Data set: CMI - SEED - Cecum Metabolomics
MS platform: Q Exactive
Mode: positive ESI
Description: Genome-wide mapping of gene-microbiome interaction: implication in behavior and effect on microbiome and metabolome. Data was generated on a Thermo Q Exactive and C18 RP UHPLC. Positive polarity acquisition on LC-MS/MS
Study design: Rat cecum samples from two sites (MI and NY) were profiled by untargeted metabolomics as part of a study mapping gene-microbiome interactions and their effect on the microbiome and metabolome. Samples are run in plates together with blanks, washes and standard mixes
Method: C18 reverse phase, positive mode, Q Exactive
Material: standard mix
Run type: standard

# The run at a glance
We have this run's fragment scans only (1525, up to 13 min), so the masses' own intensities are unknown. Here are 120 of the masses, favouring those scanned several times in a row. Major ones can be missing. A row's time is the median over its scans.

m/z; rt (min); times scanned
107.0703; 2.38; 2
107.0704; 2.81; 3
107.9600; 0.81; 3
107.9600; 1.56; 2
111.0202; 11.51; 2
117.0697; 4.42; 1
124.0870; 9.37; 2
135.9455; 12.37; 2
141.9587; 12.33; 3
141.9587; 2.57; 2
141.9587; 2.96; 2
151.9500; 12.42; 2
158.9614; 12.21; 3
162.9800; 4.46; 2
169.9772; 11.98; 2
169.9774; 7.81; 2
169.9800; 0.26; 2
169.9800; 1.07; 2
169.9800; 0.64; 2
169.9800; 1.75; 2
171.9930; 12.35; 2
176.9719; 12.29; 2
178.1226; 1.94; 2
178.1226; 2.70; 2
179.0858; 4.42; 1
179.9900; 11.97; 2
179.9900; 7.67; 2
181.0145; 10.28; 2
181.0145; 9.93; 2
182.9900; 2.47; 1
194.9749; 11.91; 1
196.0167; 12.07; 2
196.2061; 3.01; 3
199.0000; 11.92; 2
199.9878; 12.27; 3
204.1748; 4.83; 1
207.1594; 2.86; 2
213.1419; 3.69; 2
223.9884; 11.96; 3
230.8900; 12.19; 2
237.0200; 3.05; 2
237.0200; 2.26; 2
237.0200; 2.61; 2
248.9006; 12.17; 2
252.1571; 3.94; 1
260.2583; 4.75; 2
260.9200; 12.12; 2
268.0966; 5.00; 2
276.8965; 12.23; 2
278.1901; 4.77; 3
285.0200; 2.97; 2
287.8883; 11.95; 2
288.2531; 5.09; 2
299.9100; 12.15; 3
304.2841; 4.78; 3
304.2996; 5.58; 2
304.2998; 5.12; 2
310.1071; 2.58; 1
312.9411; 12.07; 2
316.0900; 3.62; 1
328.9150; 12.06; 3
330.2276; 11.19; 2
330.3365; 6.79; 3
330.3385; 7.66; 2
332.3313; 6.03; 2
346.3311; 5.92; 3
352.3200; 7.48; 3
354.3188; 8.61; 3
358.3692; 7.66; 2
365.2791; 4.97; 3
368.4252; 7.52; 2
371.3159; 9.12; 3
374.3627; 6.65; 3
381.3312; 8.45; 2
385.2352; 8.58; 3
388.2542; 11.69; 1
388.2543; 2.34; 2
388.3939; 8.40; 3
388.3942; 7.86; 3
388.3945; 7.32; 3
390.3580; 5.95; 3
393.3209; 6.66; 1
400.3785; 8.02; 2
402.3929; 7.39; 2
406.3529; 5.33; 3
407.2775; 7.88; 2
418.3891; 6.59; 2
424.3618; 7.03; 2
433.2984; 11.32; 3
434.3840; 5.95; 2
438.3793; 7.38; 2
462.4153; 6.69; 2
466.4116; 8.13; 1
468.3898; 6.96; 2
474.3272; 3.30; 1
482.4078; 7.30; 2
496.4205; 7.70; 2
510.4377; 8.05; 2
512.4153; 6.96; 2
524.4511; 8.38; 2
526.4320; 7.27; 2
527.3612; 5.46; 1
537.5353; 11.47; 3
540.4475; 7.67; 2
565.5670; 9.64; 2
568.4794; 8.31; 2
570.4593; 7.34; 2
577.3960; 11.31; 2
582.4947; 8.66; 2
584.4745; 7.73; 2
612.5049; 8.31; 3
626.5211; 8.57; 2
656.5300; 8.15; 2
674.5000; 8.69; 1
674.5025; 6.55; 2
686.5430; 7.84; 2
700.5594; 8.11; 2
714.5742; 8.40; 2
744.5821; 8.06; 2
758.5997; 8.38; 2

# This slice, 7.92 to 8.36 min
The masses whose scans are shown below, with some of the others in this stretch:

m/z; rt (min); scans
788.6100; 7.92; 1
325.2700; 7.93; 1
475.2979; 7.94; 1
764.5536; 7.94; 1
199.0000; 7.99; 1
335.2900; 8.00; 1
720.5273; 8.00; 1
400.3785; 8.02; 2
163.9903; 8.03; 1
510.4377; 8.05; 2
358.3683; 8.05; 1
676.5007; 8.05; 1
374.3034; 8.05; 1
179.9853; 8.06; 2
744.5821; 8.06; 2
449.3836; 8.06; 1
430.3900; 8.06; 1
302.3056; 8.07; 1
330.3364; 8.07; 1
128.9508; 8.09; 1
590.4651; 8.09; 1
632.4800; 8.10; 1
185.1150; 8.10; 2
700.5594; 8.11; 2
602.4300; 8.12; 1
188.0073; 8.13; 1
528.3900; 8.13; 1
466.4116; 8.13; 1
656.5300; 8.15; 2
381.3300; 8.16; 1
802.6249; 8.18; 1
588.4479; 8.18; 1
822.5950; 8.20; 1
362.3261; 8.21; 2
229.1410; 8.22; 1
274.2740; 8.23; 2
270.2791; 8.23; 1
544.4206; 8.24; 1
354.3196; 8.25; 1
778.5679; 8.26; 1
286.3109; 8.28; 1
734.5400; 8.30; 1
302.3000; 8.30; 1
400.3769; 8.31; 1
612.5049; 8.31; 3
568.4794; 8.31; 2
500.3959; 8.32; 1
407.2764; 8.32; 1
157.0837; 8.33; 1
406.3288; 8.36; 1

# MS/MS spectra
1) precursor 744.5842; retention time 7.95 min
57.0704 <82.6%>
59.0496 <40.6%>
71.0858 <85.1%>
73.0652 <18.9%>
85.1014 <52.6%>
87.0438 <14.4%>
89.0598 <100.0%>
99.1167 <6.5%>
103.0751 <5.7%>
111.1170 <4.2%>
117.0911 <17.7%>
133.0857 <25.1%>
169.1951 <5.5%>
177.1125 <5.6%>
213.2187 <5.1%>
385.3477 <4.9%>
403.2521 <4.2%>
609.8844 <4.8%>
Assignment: Ion C38H82NO12+, likely [M+NH4]+ of C38H78O12; structure open. (p = 0.87).
Structure candidates for C38H78O12 [M+NH4]+, most likely first: 15% CCCCCCCCCCCCOCC(C)OCC(C)OCC(C)OCC(C)OCCOCCOCCOCCOCCOCCOCCO (in silico); 85% none of these
Peaks: 385.3477 = C27H45O+; 177.1125 = C8H17O4+; 169.1951 = C12H25+; 133.0857 = C6H13O3+; 117.0911 = C6H13O2+; 111.1170 = C8H15+; 103.0751 = C5H11O2+; 99.1167 = C7H15+; 89.0598 = C4H9O2+; 87.0438 = C4H7O2+; 85.1014 = C6H13+; 73.0652 = C4H9O+; 71.0858 = C5H11+; 59.0496 = C3H7O+; 57.0704 = C4H9+

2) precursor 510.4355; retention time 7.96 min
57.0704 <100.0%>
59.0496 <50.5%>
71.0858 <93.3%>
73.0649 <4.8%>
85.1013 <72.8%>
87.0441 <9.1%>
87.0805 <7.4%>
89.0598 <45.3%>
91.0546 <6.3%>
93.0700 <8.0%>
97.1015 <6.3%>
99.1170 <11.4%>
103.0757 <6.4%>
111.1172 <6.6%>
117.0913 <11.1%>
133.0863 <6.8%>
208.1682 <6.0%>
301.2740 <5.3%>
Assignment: Ion C27H60NO7+, likely [M+NH4]+ of C27H56O7; structure open. (p = 0.97).
Structure candidates for C27H56O7 [M+NH4]+, most likely first: 22% CCCCCCCCCCCOCC(C)OCC(C)OCC(C)OCC(C)OCCOCCO (in silico); 78% none of these
Peaks: 117.0913 = C6H13O2+; 111.1172 = C8H15+; 103.0757 = C5H11O2+; 99.1170 = C7H15+; 97.1015 = C7H13+; 93.0700 = C7H9+; 91.0546 = C7H7+; 87.0805 = C5H11O+; 87.0441 = C4H7O2+; 85.1013 = C6H13+; 73.0649 = C4H9O+; 71.0858 = C5H11+; 59.0496 = C3H7O+; 57.0704 = C4H9+

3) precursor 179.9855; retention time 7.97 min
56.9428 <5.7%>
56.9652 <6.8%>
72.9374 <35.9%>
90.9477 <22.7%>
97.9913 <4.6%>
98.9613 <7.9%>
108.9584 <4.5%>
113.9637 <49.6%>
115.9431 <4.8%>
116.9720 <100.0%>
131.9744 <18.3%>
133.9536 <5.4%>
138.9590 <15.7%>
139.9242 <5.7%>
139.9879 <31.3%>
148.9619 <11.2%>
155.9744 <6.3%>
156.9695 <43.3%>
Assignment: Likely iron adduct ion: FeC5H6N3O+. (p = 0.97)

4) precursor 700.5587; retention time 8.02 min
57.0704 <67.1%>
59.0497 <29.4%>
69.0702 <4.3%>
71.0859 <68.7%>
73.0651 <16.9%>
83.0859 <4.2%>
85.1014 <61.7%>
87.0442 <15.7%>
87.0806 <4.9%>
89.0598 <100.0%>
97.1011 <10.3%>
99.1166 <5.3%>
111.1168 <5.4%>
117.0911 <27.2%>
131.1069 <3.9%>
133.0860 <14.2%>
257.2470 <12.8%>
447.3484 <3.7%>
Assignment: Ion C36H78NO11+, likely [M+NH4]+ of C36H74O11; structure open. (p = 0.95). Likely class: Organooxygen compounds.
Peaks: 257.2470 = C16H33O2+; 133.0860 = C6H13O3+; 117.0911 = C6H13O2+; 111.1168 = C8H15+; 99.1166 = C7H15+; 97.1011 = C7H13+; 89.0598 = C4H9O2+; 87.0806 = C5H11O+; 87.0442 = C4H7O2+; 85.1014 = C6H13+; 83.0859 = C6H11+; 73.0651 = C4H9O+; 71.0859 = C5H11+; 69.0702 = C5H9+; 59.0497 = C3H7O+; 57.0704 = C4H9+

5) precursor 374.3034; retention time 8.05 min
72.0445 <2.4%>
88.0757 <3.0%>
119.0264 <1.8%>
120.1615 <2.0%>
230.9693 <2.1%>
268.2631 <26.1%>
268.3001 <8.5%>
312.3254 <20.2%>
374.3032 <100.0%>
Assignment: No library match. No confident formula. Small ions: 88.0757 C4H10NO+, 72.0445 C3H6NO+.

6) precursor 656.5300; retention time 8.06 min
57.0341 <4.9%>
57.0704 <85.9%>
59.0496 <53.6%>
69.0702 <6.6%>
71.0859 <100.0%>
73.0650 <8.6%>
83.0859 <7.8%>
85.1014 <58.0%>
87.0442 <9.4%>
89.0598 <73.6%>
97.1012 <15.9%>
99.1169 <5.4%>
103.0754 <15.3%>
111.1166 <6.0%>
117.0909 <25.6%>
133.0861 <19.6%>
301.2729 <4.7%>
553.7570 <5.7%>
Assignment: Ion C34H74NO10+, likely [M+NH4]+ of C34H70O10; structure open. (p = 0.98). Likely class: Organooxygen compounds.
Structure candidates for C34H70O10 [M+NH4]+, most likely first: 26% CCCCCCCCCCCCOCC(C)OCC(C)OCC(C)OCC(C)OCCOCCOCCOCCOCCO; 6% CCCCCCCCCCCCCOCC(C)OCC(C)OCC(C)OCCOCCOCCOCCOCCOCCO; 68% none of these
Peaks: 301.2729 = C18H37O3+; 117.0909 = C6H13O2+; 111.1166 = C8H15+; 103.0754 = C5H11O2+; 99.1169 = C7H15+; 97.1012 = C7H13+; 87.0442 = C4H7O2+; 85.1014 = C6H13+; 83.0859 = C6H11+; 73.0650 = C4H9O+; 71.0859 = C5H11+; 69.0702 = C5H9+; 59.0496 = C3H7O+; 57.0704 = C4H9+; 57.0341 = C3H5O+

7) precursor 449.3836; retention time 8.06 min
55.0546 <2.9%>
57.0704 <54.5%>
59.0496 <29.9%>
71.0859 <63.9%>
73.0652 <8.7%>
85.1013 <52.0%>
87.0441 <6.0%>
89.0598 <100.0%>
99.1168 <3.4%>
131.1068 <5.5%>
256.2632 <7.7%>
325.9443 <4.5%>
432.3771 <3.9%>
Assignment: [M+H]+ of C25H52O6; a weak lead is CCCCCCCCCCCCCCCOCCOCCOCCOCCOCCO or something close to it. (p = 0.58). Likely class: Organooxygen compounds.
Peaks: 131.1068 = C7H15O2+; 87.0441 = C4H7O2+; 85.1013 = C6H13+; 73.0652 = C4H9O+; 71.0859 = C5H11+; 59.0496 = C3H7O+; 57.0704 = C4H9+

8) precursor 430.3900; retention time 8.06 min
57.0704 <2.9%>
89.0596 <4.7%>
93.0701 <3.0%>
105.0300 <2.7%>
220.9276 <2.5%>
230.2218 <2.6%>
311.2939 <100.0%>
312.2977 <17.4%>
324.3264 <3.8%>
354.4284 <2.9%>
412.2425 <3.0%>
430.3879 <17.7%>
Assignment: Tentative composition C25H52NO4+. (p = 0.87).
Structure candidates for C25H52NO4 [M]+, most likely first: 27% bis(2-hydroxyethyl)-methyl-(2-octadecanoyloxyethyl)azanium, CCCCCCCCCCCCCCCCCC(=O)OCC[N+](C)(CCO)CCO; 73% none of these
Peaks: 430.3879 = precursor; 311.2939 = C20H39O2+

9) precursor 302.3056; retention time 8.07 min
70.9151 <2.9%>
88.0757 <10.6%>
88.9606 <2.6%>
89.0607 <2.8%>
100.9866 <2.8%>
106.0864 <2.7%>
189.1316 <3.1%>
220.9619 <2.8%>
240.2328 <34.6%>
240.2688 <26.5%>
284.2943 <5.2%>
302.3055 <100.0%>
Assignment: Ion formula C18H40NO2+; adduct and structure open. (p = 1.00).
Peaks: 302.3055 = precursor; 284.2943 = C18H38NO+ loss of H2O; 240.2688 = C16H34N+ loss of C2H6O2; 240.2328 = C15H30NO+; 106.0864 = C4H12NO2+; 88.0757 = C4H10NO+

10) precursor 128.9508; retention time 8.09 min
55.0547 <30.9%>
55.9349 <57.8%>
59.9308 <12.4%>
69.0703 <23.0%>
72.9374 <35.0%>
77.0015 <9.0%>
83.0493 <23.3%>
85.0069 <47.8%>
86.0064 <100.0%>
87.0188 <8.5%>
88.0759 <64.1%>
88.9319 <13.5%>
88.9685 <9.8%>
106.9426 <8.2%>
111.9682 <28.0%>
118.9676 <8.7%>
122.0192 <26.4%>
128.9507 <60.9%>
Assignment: Likely iron adduct ion: FeC2H3NO2+. This scan alone may not settle the call. (p = 0.95)

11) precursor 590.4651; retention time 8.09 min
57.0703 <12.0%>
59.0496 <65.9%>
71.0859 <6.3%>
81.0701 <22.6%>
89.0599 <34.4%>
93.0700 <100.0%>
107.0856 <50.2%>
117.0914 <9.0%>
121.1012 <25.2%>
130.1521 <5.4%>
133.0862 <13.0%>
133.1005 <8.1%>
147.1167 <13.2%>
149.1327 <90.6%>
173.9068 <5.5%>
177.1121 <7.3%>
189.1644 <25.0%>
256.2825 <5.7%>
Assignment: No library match. No confident formula. Small ions: 149.1327 C11H17+, 147.1167 C11H15+, 133.0862 C6H13O3+, 121.1012 C9H13+, 117.0914 C6H13O2+, 107.0856 C8H11+, 93.0700 C7H9+, 89.0599 C4H9O2+, 81.0701 C6H9+, 71.0859 C5H11+, 59.0496 C3H7O+, 57.0703 C4H9+. Commonly read as 89.0599 (polyethylene glycol unit), though other structures fit.

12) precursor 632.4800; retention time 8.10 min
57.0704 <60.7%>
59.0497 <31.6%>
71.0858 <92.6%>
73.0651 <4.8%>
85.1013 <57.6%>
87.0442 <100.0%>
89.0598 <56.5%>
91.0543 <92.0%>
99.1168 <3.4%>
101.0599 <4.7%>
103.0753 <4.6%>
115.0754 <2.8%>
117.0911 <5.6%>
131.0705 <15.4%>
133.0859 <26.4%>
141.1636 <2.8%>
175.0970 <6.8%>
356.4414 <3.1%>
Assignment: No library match. No confident formula. Small ions: 133.0859 C6H13O3+, 131.0705 C6H11O3+, 117.0911 C6H13O2+, 91.0543 C7H7+, 89.0598 C4H9O2+, 87.0442 C4H7O2+, 85.1013 C6H13+, 71.0858 C5H11+, 59.0497 C3H7O+, 57.0704 C4H9+. Commonly read as 133.0859 (polyethylene glycol unit), 91.0543 (benzyl or tropylium), 89.0598 (polyethylene glycol unit), though other structures fit.

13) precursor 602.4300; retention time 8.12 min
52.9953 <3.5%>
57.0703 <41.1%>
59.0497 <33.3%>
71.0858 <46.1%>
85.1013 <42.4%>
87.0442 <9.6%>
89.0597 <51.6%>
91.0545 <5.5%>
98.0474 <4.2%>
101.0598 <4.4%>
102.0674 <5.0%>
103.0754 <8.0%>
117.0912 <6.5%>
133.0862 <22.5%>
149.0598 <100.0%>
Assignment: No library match. No confident formula. Small ions: 133.0862 C6H13O3+, 117.0912 C6H13O2+, 103.0754 C5H11O2+, 91.0545 C7H7+, 89.0597 C4H9O2+, 87.0442 C4H7O2+, 85.1013 C6H13+, 71.0858 C5H11+, 59.0497 C3H7O+, 57.0703 C4H9+. Commonly read as 133.0862 (polyethylene glycol unit), 89.0597 (polyethylene glycol unit), though other structures fit.

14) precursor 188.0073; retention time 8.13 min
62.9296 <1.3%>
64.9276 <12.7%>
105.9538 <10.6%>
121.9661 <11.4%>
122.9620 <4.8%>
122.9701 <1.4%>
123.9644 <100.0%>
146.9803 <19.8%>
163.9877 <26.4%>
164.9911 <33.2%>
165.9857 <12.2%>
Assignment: Likely inorganic or metal-containing ion. (p = 0.80)

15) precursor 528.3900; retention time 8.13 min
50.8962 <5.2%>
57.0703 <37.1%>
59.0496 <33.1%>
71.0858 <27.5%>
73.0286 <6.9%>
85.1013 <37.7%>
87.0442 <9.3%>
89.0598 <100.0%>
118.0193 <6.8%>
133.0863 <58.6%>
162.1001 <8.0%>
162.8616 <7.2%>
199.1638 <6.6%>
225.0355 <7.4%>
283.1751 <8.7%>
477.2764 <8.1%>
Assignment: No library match. Formula candidates: C29H54NO7+ 0.68. Assuming C29H54NO7+: peaks explained: 283.1751 C12H27O7+, 87.0442 C4H7O2+, 85.1013 C6H13+, 73.0286 C3H5O2+, 71.0858 C5H11+, 59.0496 C3H7O+, 57.0703 C4H9+.

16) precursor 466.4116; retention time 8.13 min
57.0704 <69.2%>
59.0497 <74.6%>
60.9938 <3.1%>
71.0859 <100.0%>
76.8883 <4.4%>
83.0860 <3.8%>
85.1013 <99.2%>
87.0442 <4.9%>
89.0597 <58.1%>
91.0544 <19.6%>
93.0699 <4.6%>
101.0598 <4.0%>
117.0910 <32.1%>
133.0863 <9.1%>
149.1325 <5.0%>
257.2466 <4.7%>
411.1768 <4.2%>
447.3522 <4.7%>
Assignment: Comes out with scan 7, and together they fit one molecule, C25H52O6, as [M+H]+ there and [M+NH4]+ here. The ion is then C25H56NO6+.
Structure candidates for C25H52O6 [M+NH4]+, most likely first: 17% CCCCCCCCCCOC(C)COC(C)COC(C)COC(C)COC(C)CO; 16% CCCCCCCCCCOCC(C)OCC(C)OCC(C)OCC(C)OCC(C)O (in silico); 67% none of these
Peaks: 149.1325 = C11H17+; 117.0910 = C6H13O2+; 93.0699 = C7H9+; 91.0544 = C7H7+; 87.0442 = C4H7O2+; 85.1013 = C6H13+; 71.0859 = C5H11+; 59.0497 = C3H7O+; 57.0704 = C4H9+

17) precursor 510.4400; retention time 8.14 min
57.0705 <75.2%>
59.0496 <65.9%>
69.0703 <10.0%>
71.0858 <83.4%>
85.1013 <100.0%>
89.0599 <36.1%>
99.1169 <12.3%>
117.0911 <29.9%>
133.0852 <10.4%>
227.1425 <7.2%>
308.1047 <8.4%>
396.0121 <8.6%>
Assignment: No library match. No confident formula. Small ions: 117.0911 C6H13O2+, 99.1169 C7H15+, 89.0599 C4H9O2+, 85.1013 C6H13+, 71.0858 C5H11+, 69.0703 C5H9+, 59.0496 C3H7O+, 57.0705 C4H9+. Commonly read as 89.0599 (polyethylene glycol unit), though other structures fit.

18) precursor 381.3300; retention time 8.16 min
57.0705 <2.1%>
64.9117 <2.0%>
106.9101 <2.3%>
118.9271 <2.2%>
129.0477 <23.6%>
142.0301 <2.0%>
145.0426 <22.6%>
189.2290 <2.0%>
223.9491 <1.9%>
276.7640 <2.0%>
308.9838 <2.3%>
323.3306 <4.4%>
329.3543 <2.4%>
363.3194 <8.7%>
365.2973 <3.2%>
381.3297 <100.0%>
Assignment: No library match. No confident formula. Precursor loses H2O to 363.3194. Small ions: 57.0705 C4H9+.

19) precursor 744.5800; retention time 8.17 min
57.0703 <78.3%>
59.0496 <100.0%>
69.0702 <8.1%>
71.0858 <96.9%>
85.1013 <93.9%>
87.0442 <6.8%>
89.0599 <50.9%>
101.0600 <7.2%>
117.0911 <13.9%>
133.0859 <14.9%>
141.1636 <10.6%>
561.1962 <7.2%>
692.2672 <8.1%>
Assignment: Ion C38H82NO12+, likely [M+NH4]+ of C38H78O12; structure open. (p = 0.86). Likely class: Organooxygen compounds.
Structure candidates for C38H78O12 [M+NH4]+, most likely first: 15% CCCCCCCCCCCCOCC(C)OCC(C)OCC(C)OCC(C)OCCOCCOCCOCCOCCOCCOCCO (in silico); 85% none of these
Peaks: 141.1636 = C10H21+; 133.0859 = C6H13O3+; 117.0911 = C6H13O2+; 101.0600 = C5H9O2+; 89.0599 = C4H9O2+; 87.0442 = C4H7O2+; 85.1013 = C6H13+; 71.0858 = C5H11+; 69.0702 = C5H9+; 59.0496 = C3H7O+; 57.0703 = C4H9+

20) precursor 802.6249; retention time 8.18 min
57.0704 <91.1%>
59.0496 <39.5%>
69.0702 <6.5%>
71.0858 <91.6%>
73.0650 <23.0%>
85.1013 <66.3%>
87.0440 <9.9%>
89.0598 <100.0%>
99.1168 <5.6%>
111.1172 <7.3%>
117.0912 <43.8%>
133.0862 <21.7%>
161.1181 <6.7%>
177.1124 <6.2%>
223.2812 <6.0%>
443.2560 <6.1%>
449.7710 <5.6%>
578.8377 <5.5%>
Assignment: Ion C41H88NO13+, likely [M+NH4]+ of C41H84O13; structure open. (p = 0.91). Likely class: Organooxygen compounds.
Structure candidates for C41H84O13 [M+NH4]+, most likely first: 14% CCCCCCCCCCCCOCC(C)OCC(C)OCC(C)OCC(C)OCC(C)OCCOCCOCCOCCOCCOCCOCCO (in silico); 86% none of these
Peaks: 177.1124 = C8H17O4+; 161.1181 = C8H17O3+; 133.0862 = C6H13O3+; 117.0912 = C6H13O2+; 111.1172 = C8H15+; 99.1168 = C7H15+; 89.0598 = C4H9O2+; 87.0440 = C4H7O2+; 85.1013 = C6H13+; 73.0650 = C4H9O+; 71.0858 = C5H11+; 69.0702 = C5H9+; 59.0496 = C3H7O+; 57.0704 = C4H9+

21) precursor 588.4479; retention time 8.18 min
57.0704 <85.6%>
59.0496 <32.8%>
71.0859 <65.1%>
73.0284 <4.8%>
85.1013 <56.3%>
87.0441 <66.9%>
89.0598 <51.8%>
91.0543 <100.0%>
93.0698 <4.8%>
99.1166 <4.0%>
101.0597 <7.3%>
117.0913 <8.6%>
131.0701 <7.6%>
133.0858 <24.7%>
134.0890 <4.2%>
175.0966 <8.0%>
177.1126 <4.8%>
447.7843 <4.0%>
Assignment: Ion C32H62NO8+, likely [M+NH4]+ of C32H58O8; structure open. (p = 0.71).
Peaks: 175.0966 = C8H15O4+; 131.0701 = C6H11O3+; 117.0913 = C6H13O2+; 101.0597 = C5H9O2+; 93.0698 = C7H9+; 91.0543 = C7H7+; 87.0441 = C4H7O2+; 85.1013 = C6H13+; 73.0284 = C3H5O2+; 71.0859 = C5H11+; 59.0496 = C3H7O+; 57.0704 = C4H9+

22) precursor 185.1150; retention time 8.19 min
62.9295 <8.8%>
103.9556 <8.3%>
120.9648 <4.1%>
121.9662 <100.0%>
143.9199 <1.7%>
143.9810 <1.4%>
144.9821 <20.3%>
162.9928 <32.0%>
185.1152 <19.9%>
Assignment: Likely inorganic or metal-containing ion. (p = 0.80)

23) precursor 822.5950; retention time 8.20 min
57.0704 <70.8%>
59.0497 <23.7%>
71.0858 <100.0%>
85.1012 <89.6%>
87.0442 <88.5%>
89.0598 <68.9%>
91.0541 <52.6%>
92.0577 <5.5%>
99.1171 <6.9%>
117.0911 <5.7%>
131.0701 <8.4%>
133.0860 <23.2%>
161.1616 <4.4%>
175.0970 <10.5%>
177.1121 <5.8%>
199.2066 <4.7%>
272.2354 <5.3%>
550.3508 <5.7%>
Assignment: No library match. No confident formula. Small ions: 133.0860 C6H13O3+, 131.0701 C6H11O3+, 117.0911 C6H13O2+, 99.1171 C7H15+, 91.0541 C7H7+, 89.0598 C4H9O2+, 87.0442 C4H7O2+, 85.1012 C6H13+, 71.0858 C5H11+, 59.0497 C3H7O+, 57.0704 C4H9+. Commonly read as 133.0860 (polyethylene glycol unit), 91.0541 (benzyl or tropylium), 89.0598 (polyethylene glycol unit), though other structures fit.

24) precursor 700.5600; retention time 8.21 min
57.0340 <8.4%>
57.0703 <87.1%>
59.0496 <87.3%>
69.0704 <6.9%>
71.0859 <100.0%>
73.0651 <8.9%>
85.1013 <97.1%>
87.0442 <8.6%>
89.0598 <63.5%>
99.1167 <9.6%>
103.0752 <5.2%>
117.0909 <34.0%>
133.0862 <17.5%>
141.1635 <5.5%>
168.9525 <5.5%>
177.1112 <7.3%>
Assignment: Ion C36H78NO11+, likely [M+NH4]+ of C36H74O11; structure open. (p = 0.96). Likely class: Organooxygen compounds.
Peaks: 177.1112 = C8H17O4+; 141.1635 = C10H21+; 133.0862 = C6H13O3+; 117.0909 = C6H13O2+; 103.0752 = C5H11O2+; 99.1167 = C7H15+; 89.0598 = C4H9O2+; 87.0442 = C4H7O2+; 85.1013 = C6H13+; 73.0651 = C4H9O+; 71.0859 = C5H11+; 69.0704 = C5H9+; 59.0496 = C3H7O+; 57.0703 = C4H9+; 57.0340 = C3H5O+

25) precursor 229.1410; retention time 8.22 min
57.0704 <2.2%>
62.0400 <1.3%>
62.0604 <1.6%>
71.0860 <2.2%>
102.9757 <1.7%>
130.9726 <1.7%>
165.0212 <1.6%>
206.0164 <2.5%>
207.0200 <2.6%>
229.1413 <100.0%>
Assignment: Tentative composition C10H22NaO4+.

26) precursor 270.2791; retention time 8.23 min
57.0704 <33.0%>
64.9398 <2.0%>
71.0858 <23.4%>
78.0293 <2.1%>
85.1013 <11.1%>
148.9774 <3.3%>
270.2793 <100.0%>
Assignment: Ion formula C17H36NO+; adduct and structure open. (p = 1.00).
Peaks: 270.2793 = precursor; 85.1013 = C6H13+; 71.0858 = C5H11+; 57.0704 = C4H9+

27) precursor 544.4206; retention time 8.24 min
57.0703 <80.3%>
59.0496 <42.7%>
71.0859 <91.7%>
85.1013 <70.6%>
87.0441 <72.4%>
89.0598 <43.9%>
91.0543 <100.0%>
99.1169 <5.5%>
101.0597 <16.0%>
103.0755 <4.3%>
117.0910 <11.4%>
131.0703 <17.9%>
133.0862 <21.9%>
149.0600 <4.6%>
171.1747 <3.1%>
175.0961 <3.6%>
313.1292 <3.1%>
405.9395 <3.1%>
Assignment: Tentative composition C30H58NO7+. This spectrum alone may not be enough to confirm it. (p = 0.61).
Peaks: 149.0600 = C9H9O2+; 131.0703 = C6H11O3+; 117.0910 = C6H13O2+; 103.0755 = C5H11O2+; 101.0597 = C5H9O2+; 99.1169 = C7H15+; 91.0543 = C7H7+; 87.0441 = C4H7O2+; 85.1013 = C6H13+; 71.0859 = C5H11+; 59.0496 = C3H7O+; 57.0703 = C4H9+

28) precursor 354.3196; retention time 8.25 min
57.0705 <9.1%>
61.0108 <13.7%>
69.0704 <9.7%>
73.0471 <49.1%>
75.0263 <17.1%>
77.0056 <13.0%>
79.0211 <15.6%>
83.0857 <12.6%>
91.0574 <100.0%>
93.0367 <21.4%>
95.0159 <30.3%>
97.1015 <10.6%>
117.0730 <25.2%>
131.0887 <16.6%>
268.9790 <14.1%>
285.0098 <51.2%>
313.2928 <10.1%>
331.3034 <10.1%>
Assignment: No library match. No confident formula. Small ions: 97.1015 C7H13+, 83.0857 C6H11+, 69.0704 C5H9+, 57.0705 C4H9+.

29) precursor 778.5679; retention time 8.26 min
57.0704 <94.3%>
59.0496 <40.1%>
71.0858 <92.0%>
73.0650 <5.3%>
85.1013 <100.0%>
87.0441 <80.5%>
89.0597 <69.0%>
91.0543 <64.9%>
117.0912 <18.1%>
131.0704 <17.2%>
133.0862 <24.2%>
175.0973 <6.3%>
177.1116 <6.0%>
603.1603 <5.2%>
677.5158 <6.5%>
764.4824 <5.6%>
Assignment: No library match. No confident formula. Small ions: 133.0862 C6H13O3+, 131.0704 C6H11O3+, 117.0912 C6H13O2+, 91.0543 C7H7+, 89.0597 C4H9O2+, 87.0441 C4H7O2+, 85.1013 C6H13+, 73.0650 C4H9O+, 71.0858 C5H11+, 59.0496 C3H7O+, 57.0704 C4H9+. Commonly read as 133.0862 (polyethylene glycol unit), 91.0543 (benzyl or tropylium), 89.0597 (polyethylene glycol unit), though other structures fit.

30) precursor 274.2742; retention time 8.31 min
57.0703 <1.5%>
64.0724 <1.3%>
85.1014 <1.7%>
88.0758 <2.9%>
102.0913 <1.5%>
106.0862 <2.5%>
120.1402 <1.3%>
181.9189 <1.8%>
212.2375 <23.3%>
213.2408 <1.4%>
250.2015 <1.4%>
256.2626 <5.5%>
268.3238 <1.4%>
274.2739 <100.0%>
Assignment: [M+H]+ of C16H35NO2; a weak lead is Lauryldiethanolamine, CCCCCCCCCCCCN(CCO)CCO or something close to it. (p = 0.67). Likely class: Organonitrogen compounds.
Peaks: 274.2739 = precursor; 256.2626 = C16H34NO+ loss of H2O; 212.2375 = C14H30N+ loss of C2H6O2; 106.0862 = C4H12NO2+; 102.0913 = C5H12NO+; 88.0758 = C4H10NO+; 85.1014 = C6H13+; 57.0703 = C4H9+

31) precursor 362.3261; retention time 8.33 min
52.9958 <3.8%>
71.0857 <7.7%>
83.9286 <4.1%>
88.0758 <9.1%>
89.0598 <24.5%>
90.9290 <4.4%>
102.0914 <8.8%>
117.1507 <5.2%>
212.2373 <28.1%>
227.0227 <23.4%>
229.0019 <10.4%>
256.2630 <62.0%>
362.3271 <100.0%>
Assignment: Ion C20H44NO4+, likely [M+H]+ of C20H43NO4; structure open. (p = 0.77).
Peaks: 362.3271 = precursor; 256.2630 = C16H34NO+; 212.2373 = C14H30N+; 102.0914 = C5H12NO+; 88.0758 = C4H10NO+; 71.0857 = C5H11+

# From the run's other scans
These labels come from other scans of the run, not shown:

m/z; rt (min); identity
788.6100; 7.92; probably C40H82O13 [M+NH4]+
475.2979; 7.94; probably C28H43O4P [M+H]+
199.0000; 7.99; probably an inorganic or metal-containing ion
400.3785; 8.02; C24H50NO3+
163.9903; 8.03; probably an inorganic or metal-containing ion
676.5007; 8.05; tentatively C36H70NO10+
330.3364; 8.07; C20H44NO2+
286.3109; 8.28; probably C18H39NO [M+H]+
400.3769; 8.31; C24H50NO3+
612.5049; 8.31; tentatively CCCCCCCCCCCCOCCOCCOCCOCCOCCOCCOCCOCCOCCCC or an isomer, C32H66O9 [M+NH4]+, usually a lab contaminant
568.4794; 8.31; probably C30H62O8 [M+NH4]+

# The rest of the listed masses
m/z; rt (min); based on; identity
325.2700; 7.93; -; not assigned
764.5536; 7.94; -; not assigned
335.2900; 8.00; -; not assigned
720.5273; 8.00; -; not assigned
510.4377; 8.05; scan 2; probably C27H56O7 [M+NH4]+, in a PEG-type series, so probably a contaminant
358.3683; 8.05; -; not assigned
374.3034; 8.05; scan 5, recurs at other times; not assigned (perhaps background, or a peak's tail)
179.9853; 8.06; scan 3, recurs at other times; probably an iron adduct ion (perhaps background, or a peak's tail)
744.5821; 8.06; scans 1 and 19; probably C38H78O12 [M+NH4]+
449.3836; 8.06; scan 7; tentatively CCCCCCCCCCCCCCCOCCOCCOCCOCCOCCO or an isomer, C25H52O6 [M+H]+, usually a lab contaminant
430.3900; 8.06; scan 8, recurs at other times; tentatively C25H52NO4+ (perhaps background, or a peak's tail)
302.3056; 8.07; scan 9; C18H40NO2+
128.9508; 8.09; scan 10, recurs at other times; probably an iron adduct ion (perhaps background, or a peak's tail)
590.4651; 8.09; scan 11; not assigned
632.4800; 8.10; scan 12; not assigned
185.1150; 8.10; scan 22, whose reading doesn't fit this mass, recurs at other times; not assigned (perhaps background, or a peak's tail)
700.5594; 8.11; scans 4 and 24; probably C36H74O11 [M+NH4]+
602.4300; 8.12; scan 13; not assigned
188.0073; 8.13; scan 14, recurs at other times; probably an inorganic or metal-containing ion (perhaps background, or a peak's tail)
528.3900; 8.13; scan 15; not assigned
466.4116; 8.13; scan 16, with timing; probably [M+NH4]+ of the molecule that gives 449.3836 (tentatively CCCCCCCCCCCCCCCOCCOCCOCCOCCOCCO or an isomer), usually a lab contaminant
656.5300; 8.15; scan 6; probably C34H70O10 [M+NH4]+
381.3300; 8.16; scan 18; not assigned
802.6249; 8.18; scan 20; probably C41H84O13 [M+NH4]+, in a PEG-type series, so probably a contaminant
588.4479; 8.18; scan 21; probably C32H58O8 [M+NH4]+
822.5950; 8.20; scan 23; not assigned
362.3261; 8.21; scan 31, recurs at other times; probably C20H43NO4 [M+H]+ (perhaps background, or a peak's tail)
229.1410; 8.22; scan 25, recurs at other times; tentatively C10H22NaO4+ (perhaps background, or a peak's tail)
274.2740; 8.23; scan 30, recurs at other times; tentatively Lauryldiethanolamine or an isomer, C16H35NO2 [M+H]+, usually a lab contaminant (perhaps background, or a peak's tail)
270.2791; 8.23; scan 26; C17H36NO+
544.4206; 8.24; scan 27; tentatively C30H58NO7+
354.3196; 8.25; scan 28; not assigned
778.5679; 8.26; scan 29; not assigned
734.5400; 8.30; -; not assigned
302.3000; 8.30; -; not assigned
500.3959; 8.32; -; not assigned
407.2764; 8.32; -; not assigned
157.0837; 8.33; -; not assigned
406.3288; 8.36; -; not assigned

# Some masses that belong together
- At 8.06 min, 2 masses probably come from one molecule, tentatively CCCCCCCCCCCCCCCOCCOCCOCCOCCOCCO or an isomer (C25H52O6), usually a lab contaminant: 449.3836 [M+H]+ and 466.4116 [M+NH4]+.